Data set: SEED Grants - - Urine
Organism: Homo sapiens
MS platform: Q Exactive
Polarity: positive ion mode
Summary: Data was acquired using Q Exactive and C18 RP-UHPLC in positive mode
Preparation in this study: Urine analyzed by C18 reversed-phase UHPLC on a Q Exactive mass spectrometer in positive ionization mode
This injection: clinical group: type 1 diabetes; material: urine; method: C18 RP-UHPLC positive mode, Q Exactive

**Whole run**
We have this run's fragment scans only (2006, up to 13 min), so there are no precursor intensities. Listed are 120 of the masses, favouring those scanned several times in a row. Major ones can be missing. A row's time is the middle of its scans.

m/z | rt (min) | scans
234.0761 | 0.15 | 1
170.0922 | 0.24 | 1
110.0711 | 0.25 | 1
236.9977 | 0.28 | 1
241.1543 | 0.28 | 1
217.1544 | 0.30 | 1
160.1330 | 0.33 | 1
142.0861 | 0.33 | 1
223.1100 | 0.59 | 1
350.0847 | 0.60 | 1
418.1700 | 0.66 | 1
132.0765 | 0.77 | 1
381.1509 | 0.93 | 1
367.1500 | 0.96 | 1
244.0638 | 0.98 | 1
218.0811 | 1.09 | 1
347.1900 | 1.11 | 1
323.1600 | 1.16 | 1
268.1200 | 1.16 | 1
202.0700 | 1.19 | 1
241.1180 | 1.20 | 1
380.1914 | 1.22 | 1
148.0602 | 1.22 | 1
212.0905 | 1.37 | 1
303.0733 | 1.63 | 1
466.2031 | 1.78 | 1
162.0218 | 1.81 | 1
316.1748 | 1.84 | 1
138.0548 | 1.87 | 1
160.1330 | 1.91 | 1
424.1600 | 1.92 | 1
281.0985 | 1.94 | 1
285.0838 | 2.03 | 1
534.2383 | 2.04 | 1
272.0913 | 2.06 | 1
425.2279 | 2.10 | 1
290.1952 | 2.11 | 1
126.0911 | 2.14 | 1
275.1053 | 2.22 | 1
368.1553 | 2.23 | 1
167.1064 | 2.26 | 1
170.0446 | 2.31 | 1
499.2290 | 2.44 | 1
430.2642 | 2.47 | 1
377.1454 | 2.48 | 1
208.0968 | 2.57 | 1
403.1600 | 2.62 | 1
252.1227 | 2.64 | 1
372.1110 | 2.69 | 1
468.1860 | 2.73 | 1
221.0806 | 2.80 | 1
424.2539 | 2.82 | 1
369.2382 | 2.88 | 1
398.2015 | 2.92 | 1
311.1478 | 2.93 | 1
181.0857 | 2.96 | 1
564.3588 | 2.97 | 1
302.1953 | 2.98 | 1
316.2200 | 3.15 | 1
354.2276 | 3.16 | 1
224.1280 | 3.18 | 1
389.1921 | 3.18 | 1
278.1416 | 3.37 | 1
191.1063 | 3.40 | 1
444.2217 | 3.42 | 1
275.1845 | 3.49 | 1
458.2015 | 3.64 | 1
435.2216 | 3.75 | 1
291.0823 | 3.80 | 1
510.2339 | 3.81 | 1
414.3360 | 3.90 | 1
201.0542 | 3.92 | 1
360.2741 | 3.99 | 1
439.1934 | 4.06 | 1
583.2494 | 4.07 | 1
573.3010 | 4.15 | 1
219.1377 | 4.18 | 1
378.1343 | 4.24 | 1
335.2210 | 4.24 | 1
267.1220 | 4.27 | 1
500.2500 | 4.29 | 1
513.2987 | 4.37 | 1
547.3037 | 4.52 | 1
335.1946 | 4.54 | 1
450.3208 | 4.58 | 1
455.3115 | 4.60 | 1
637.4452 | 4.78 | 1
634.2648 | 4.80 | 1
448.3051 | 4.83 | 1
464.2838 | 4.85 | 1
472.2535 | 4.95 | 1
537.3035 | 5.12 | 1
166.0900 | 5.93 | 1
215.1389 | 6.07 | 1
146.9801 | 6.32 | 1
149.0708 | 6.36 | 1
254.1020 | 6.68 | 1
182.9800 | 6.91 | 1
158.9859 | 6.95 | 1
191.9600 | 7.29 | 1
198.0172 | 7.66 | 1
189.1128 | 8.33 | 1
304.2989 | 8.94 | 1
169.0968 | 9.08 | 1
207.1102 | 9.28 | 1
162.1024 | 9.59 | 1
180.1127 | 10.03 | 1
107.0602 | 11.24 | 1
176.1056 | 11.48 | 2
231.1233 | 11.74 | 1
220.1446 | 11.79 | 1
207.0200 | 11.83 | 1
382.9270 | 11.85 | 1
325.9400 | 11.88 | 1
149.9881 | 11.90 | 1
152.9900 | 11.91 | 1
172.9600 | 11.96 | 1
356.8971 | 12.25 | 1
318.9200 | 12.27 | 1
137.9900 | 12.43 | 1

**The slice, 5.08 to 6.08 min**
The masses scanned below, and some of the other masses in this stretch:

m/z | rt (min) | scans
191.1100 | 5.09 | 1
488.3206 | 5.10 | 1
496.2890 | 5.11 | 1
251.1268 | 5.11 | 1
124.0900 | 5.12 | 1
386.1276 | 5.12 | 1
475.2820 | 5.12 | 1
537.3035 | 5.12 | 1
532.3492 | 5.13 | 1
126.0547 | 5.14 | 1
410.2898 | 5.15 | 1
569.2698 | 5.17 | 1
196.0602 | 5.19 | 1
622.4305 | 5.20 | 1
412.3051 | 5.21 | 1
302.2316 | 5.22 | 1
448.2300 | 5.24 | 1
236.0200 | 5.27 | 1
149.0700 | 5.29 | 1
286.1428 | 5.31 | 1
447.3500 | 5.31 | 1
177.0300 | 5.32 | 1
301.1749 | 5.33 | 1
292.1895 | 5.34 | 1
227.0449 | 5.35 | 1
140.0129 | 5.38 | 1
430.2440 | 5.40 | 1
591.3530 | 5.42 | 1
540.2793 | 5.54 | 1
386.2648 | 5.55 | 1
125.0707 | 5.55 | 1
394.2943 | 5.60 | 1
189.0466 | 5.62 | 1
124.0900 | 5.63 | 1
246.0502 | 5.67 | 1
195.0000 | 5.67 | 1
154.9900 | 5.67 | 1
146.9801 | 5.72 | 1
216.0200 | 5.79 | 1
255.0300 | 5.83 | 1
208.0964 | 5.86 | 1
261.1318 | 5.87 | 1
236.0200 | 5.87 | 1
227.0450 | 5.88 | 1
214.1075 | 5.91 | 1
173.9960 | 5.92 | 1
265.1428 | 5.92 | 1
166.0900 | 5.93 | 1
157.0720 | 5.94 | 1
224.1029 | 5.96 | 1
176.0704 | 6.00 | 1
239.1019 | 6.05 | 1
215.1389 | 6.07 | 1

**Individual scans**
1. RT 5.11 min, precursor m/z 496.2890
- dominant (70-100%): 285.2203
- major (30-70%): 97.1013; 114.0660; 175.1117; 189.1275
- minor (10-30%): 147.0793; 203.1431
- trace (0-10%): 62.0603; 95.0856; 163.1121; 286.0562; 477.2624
Best ion formula, uncertain: C26H42NO8+. Confidence 0.78.
Peak assignments:
- 286.0562 = C11H12NO8+
- 285.2203 = C20H29O+
- 203.1431 = C14H19O+
- 189.1275 = C13H17O+
- 175.1117 = C12H15O+
- 163.1121 = C11H15O+
- 97.1013 = C7H13+
- 95.0856 = C7H11+

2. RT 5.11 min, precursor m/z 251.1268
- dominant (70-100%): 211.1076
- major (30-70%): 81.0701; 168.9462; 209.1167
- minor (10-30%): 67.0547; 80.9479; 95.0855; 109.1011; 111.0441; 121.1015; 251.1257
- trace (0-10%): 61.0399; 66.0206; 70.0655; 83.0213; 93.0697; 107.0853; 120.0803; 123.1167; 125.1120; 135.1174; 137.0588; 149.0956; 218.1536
Best ion formula, uncertain: C14H19O4+. This scan alone may not settle the call.

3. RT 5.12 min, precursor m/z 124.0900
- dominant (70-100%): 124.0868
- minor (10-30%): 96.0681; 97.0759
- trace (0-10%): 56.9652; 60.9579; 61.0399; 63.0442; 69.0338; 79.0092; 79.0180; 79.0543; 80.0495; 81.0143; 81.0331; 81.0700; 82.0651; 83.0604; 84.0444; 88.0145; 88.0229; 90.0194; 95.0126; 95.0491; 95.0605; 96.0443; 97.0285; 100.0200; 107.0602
By mass alone: 81.0700 C6H9+, 79.0543 C6H7+, 69.0338 C4H5O+.

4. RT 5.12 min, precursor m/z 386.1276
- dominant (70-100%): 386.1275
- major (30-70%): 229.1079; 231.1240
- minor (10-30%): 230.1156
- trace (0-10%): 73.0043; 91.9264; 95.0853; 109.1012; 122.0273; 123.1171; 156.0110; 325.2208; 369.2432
Ion C18H20N5O3S+, likely [M+H]+ of C18H19N5O3S; structure open. Confidence 0.92.
Peak assignments:
- 386.1275 = C18H20N5O3S+ (precursor)
- 231.1240 = C12H15N4O+
- 230.1156 = C12H14N4O+•
- 229.1079 = C12H13N4O+
- 156.0110 = C6H6NO2S+
- 123.1171 = C9H15+
- 122.0273 = C3H8NO2S+
- 109.1012 = C8H13+
- 95.0853 = C7H11+

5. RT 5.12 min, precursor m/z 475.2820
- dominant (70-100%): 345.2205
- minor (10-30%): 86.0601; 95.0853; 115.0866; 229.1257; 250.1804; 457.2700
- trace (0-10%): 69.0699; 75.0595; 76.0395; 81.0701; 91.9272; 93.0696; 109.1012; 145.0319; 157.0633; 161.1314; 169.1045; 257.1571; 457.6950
Ion C23H43N2O6S+, likely [M+H]+ of C23H42N2O6S; structure open. Confidence 0.84.
Peak assignments:
- 345.2205 = C17H33N2O3S+
- 257.1571 = C14H25O2S+
- 250.1804 = C15H24NO2+
- 229.1257 = C12H21O2S+
- 169.1045 = C10H17S+
- 161.1314 = C12H17+
- 145.0319 = C6H9O2S+
- 115.0866 = C5H11N2O+
- 109.1012 = C8H13+
- 95.0853 = C7H11+
- 93.0696 = C7H9+
- 86.0601 = C4H8NO+
- 81.0701 = C6H9+
- 76.0395 = C2H6NO2+
- 69.0699 = C5H9+

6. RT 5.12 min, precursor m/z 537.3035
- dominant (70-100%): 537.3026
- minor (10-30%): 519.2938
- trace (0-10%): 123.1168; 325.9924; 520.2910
Ion C27H46NaO9+, likely [M+Na]+ of C27H46O9; structure open. Another ion of the same compound would help confirm this. Confidence 0.91.
Peak assignments:
- 537.3026 = C27H46NaO9+ (precursor)
- 519.2938 = C27H44NaO8+ loss of H2O
- 123.1168 = C9H15+

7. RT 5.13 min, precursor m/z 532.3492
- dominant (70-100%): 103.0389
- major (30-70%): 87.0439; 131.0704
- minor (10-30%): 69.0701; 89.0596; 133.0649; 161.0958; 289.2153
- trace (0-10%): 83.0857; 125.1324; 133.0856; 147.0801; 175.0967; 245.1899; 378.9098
Elutes with scan 6, and the two masses fit one molecule, C27H46O9, as [M+Na]+ there and [M+NH4]+ here. That would make the ion C27H50NO9+.
Peak assignments:
- 289.2153 = C19H29O2+
- 245.1899 = C17H25O+
- 175.0967 = C8H15O4+
- 161.0958 = C11H13O+
- 147.0801 = C10H11O+
- 133.0856 = C6H13O3+
- 133.0649 = C9H9O+
- 131.0704 = C6H11O3+
- 125.1324 = C9H17+
- 103.0389 = C4H7O3+
- 89.0596 = C4H9O2+
- 87.0439 = C4H7O2+
- 83.0857 = C6H11+
- 69.0701 = C5H9+

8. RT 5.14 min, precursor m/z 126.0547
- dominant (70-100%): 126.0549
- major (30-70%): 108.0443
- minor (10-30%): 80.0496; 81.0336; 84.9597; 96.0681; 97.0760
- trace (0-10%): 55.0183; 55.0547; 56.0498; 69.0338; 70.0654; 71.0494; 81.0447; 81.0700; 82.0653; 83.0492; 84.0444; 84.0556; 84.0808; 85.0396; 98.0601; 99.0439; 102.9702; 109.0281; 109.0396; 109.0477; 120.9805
Ion C6H8NO2+, likely [M+H]+ of C6H7NO2; structure open. Confidence 0.87.
Peak assignments:
- 126.0549 = C6H8NO2+ (precursor)
- 109.0281 = C6H5O2+ loss of NH3
- 108.0443 = C6H6NO+ loss of H2O
- 99.0439 = C5H7O2+ loss of HCN
- 98.0601 = C5H8NO+ loss of CO
- 84.0444 = C4H6NO+ loss of C2H2O
- 83.0492 = C5H7O+ loss of HNCO
- 82.0653 = C5H8N+ loss of CO2
- 81.0336 = C5H5O+ loss of CH3NO
- 80.0496 = C5H6N+ loss of CH2O2
- 71.0494 = C4H7O+ loss of C2HNO
- 56.0498 = C3H6N+ loss of C3H2O2
- 55.0547 = C4H7+ loss of C2HNO2

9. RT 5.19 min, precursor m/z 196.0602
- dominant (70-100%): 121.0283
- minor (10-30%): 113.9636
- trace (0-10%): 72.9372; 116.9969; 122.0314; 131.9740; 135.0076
Composition C9H10NO4+; not identified further. Confidence 1.00.
Peak assignments:
- 121.0283 = C7H5O2+ loss of C2H5NO2

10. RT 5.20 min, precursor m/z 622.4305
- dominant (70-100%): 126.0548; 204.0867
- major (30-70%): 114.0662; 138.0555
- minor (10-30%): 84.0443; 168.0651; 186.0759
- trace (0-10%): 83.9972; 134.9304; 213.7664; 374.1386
Ion C35H60NO8+, likely [M+H]+ of C35H59NO8; structure open. Confidence 0.84. Likely class: Steroids and steroid derivatives.
Peak assignments:
- 204.0867 = C8H14NO5+
- 186.0759 = C8H12NO4+
- 168.0651 = C8H10NO3+
- 138.0555 = C7H8NO2+
- 126.0548 = C6H8NO2+
- 84.0443 = C4H6NO+

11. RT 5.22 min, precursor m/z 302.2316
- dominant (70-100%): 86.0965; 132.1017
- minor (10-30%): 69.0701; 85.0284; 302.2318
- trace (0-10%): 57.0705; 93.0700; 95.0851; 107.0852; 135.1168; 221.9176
Ion C16H32NO4+, likely [M+H]+ of C16H31NO4; structure open. Confidence 0.98. Likely class: Carboxylic acids and derivatives.
Peak assignments:
- 302.2318 = C16H32NO4+ (precursor)
- 135.1168 = C10H15+
- 132.1017 = C6H14NO2+
- 107.0852 = C8H11+
- 95.0851 = C7H11+
- 93.0700 = C7H9+
- 86.0965 = C5H12N+
- 85.0284 = C4H5O2+
- 69.0701 = C5H9+
- 57.0705 = C4H9+

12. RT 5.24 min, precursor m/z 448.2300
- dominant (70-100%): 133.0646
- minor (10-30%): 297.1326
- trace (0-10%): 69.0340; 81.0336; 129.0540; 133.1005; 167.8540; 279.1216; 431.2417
Ion C24H34NO7+, likely [M+NH4]+ of C24H30O7; structure open. Confidence 0.88.
Peak assignments:
- 297.1326 = C15H21O6+
- 133.0646 = C9H9O+

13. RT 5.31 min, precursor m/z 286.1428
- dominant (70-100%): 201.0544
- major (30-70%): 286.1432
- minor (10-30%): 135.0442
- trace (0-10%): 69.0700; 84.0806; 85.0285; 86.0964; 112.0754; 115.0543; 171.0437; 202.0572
[M+H]+ of Piperine (C17H19NO3); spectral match. O=C(C=CC=Cc1ccc2c(c1)OCO2)N1CCCCC1.
Peak assignments:
- 286.1432 = C17H20NO3+ (precursor)
- 201.0544 = C12H9O3+ (*C(=O)C=CC=Cc1ccc2c(c1)OCO2)
- 171.0437 = C11H7O2+
- 135.0442 = C8H7O2+
- 115.0543 = C9H7+
- 112.0754 = C6H10NO+ (*C(=O)N1CCCCC1)
- 86.0964 = C5H12N+ (*N1CCCCC1)
- 84.0806 = C5H10N+ tetrahydropyridinium (piperidine type)
- 69.0700 = C5H9+

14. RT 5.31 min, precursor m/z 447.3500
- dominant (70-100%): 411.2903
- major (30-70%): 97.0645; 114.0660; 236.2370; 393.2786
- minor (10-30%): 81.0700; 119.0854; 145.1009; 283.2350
By mass alone: 145.1009 C11H13+, 119.0854 C9H11+, 114.0660 C4H8N3O+, 97.0645 C6H9O+, 81.0700 C6H9+.

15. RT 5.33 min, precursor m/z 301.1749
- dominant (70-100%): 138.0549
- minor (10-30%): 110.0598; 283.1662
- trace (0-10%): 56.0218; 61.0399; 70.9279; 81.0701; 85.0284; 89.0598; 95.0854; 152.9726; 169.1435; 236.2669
Composition C14H25N2O5+; not identified further. Confidence 0.98.
Peak assignments:
- 138.0549 = C7H8NO2+
- 110.0598 = C6H8NO+
- 95.0854 = C7H11+
- 89.0598 = C4H9O2+
- 85.0284 = C4H5O2+
- 81.0701 = C6H9+

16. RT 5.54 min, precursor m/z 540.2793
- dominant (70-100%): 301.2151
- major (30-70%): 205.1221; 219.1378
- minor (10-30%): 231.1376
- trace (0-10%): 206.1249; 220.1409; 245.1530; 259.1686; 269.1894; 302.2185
Ion C27H42NO10+, likely [M+NH4]+ of C27H38O10; structure open. Confidence 0.98. Likely class: Prenol lipids.
Peak assignments:
- 301.2151 = C20H29O2+
- 259.1686 = C17H23O2+
- 231.1376 = C15H19O2+
- 219.1378 = C14H19O2+
- 205.1221 = C13H17O2+

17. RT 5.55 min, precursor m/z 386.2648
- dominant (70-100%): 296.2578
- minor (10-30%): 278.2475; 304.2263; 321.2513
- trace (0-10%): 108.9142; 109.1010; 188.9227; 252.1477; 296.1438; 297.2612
By mass alone: 109.1010 C8H13+. Ranked ion formulas (unconfirmed): C19H36N3O5+ 0.26.

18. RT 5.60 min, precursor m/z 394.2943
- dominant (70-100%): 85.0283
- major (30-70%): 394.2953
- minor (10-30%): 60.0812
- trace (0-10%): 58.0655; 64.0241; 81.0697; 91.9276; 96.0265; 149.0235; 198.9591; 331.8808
Composition C23H40NO4+; not identified further. Confidence 1.00.
Peak assignments:
- 394.2953 = C23H40NO4+ (precursor)
- 149.0235 = C8H5O3+
- 85.0283 = C4H5O2+
- 81.0697 = C6H9+
- 60.0812 = C3H10N+
- 58.0655 = C3H8N+

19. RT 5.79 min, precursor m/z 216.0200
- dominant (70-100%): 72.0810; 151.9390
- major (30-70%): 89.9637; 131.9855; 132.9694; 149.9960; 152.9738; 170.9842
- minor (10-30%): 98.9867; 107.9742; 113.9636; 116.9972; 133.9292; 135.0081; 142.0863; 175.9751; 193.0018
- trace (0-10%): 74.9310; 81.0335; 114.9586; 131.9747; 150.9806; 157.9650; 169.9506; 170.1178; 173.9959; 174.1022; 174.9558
Reads as inorganic or metal-containing ion. Confidence 0.80.

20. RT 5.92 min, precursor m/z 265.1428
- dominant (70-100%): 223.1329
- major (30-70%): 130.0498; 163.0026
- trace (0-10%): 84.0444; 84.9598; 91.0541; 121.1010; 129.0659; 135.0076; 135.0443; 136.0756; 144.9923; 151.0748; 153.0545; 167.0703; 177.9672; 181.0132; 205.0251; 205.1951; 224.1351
Best ion formula, uncertain: C15H21O4+. The call may need more than this one scan. Confidence 0.76.
Peak assignments:
- 223.1329 = C13H19O3+ loss of C2H2O
- 167.0703 = C9H11O3+ loss of C6H10O
- 153.0545 = C8H9O3+
- 91.0541 = C7H7+

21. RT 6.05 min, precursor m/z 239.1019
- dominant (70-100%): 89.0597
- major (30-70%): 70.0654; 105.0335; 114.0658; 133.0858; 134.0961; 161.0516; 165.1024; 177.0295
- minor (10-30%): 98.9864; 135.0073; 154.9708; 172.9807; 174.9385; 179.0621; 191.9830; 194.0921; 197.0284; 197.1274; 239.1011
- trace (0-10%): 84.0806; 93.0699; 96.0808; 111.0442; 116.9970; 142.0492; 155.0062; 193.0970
Ion C11H15N2O4+, likely [M+H]+ of C11H14N2O4; structure open. Confidence 0.93.
Chance of each structure for C11H14N2O4 [M+H]+:
- 0.05 O=C(O)C1CCC2C(=O)N3CCCC3C(=O)N12 (in silico)
- 0.05 O=C1OC2(OC(=O)C3CCCN32)N2CCCC12
- 0.90 something else
Peak assignments:
- 239.1011 = C11H15N2O4+ (precursor)
- 193.0970 = C10H13N2O2+ loss of CH2O2
- 177.0295 = C8H5N2O3+
- 165.1024 = C9H13N2O+ loss of C2H2O3
- 142.0492 = C6H8NO3+ loss of C5H7NO
- 134.0961 = C9H12N+
- 111.0442 = C6H7O2+
- 105.0335 = C7H5O+
- 96.0808 = C6H10N+
- 93.0699 = C7H9+
- 89.0597 = C4H9O2+
- 84.0806 = C5H10N+
- 70.0654 = C4H8N+

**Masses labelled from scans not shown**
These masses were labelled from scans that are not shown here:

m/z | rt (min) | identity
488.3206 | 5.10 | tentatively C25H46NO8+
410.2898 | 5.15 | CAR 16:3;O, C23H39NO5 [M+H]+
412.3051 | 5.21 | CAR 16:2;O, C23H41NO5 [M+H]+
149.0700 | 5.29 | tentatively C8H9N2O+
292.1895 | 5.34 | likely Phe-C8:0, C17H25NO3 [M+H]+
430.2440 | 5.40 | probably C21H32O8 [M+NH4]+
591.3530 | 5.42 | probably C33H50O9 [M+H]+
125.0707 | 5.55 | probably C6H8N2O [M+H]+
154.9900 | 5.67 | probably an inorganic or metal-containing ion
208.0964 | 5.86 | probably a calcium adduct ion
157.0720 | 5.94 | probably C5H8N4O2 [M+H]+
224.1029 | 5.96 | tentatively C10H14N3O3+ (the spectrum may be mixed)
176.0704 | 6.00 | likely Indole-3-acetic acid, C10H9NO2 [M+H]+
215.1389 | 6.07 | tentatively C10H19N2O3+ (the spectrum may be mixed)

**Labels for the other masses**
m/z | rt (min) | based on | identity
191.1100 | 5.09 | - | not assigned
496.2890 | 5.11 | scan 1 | tentatively C26H42NO8+
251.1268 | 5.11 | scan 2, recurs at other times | tentatively C14H19O4+ (perhaps background, or a peak's tail)
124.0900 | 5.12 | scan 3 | not assigned
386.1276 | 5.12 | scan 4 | probably C18H19N5O3S [M+H]+
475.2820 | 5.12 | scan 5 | probably C23H42N2O6S [M+H]+
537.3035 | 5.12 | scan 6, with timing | probably [M+Na]+ of the molecule that gives 532.3492 (C27H46O9)
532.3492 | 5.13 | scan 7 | probably C27H46O9 [M+NH4]+
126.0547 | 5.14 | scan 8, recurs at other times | probably C6H7NO2 [M+H]+ (perhaps background, or a peak's tail)
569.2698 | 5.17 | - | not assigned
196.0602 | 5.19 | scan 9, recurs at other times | C9H10NO4+ (perhaps background, or a peak's tail)
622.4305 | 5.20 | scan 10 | probably C35H59NO8 [M+H]+
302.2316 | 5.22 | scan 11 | probably C16H31NO4 [M+H]+
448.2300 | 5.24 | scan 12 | probably C24H30O7 [M+NH4]+
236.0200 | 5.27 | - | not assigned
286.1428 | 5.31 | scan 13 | putatively Piperine, C17H19NO3 [M+H]+
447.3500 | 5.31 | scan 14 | not assigned
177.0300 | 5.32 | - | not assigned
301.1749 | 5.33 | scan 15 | C14H25N2O5+
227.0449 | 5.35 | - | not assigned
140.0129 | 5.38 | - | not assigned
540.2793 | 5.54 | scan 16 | probably C27H38O10 [M+NH4]+
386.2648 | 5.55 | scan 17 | not assigned
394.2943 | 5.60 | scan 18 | C23H40NO4+
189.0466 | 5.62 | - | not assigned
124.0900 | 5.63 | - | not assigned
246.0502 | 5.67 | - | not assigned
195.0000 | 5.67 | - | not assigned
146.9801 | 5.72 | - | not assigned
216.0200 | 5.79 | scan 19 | probably an inorganic or metal-containing ion
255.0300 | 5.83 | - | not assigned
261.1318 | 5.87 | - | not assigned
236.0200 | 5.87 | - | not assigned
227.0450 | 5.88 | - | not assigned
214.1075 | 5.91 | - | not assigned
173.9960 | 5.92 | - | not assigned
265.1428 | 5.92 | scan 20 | tentatively C15H21O4+
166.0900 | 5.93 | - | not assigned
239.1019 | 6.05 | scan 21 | probably C11H14N2O4 [M+H]+

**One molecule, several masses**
- At 5.13 min, 2 masses probably come from one molecule, C27H46O9: 532.3492 [M+NH4]+ and 537.3035 [M+Na]+.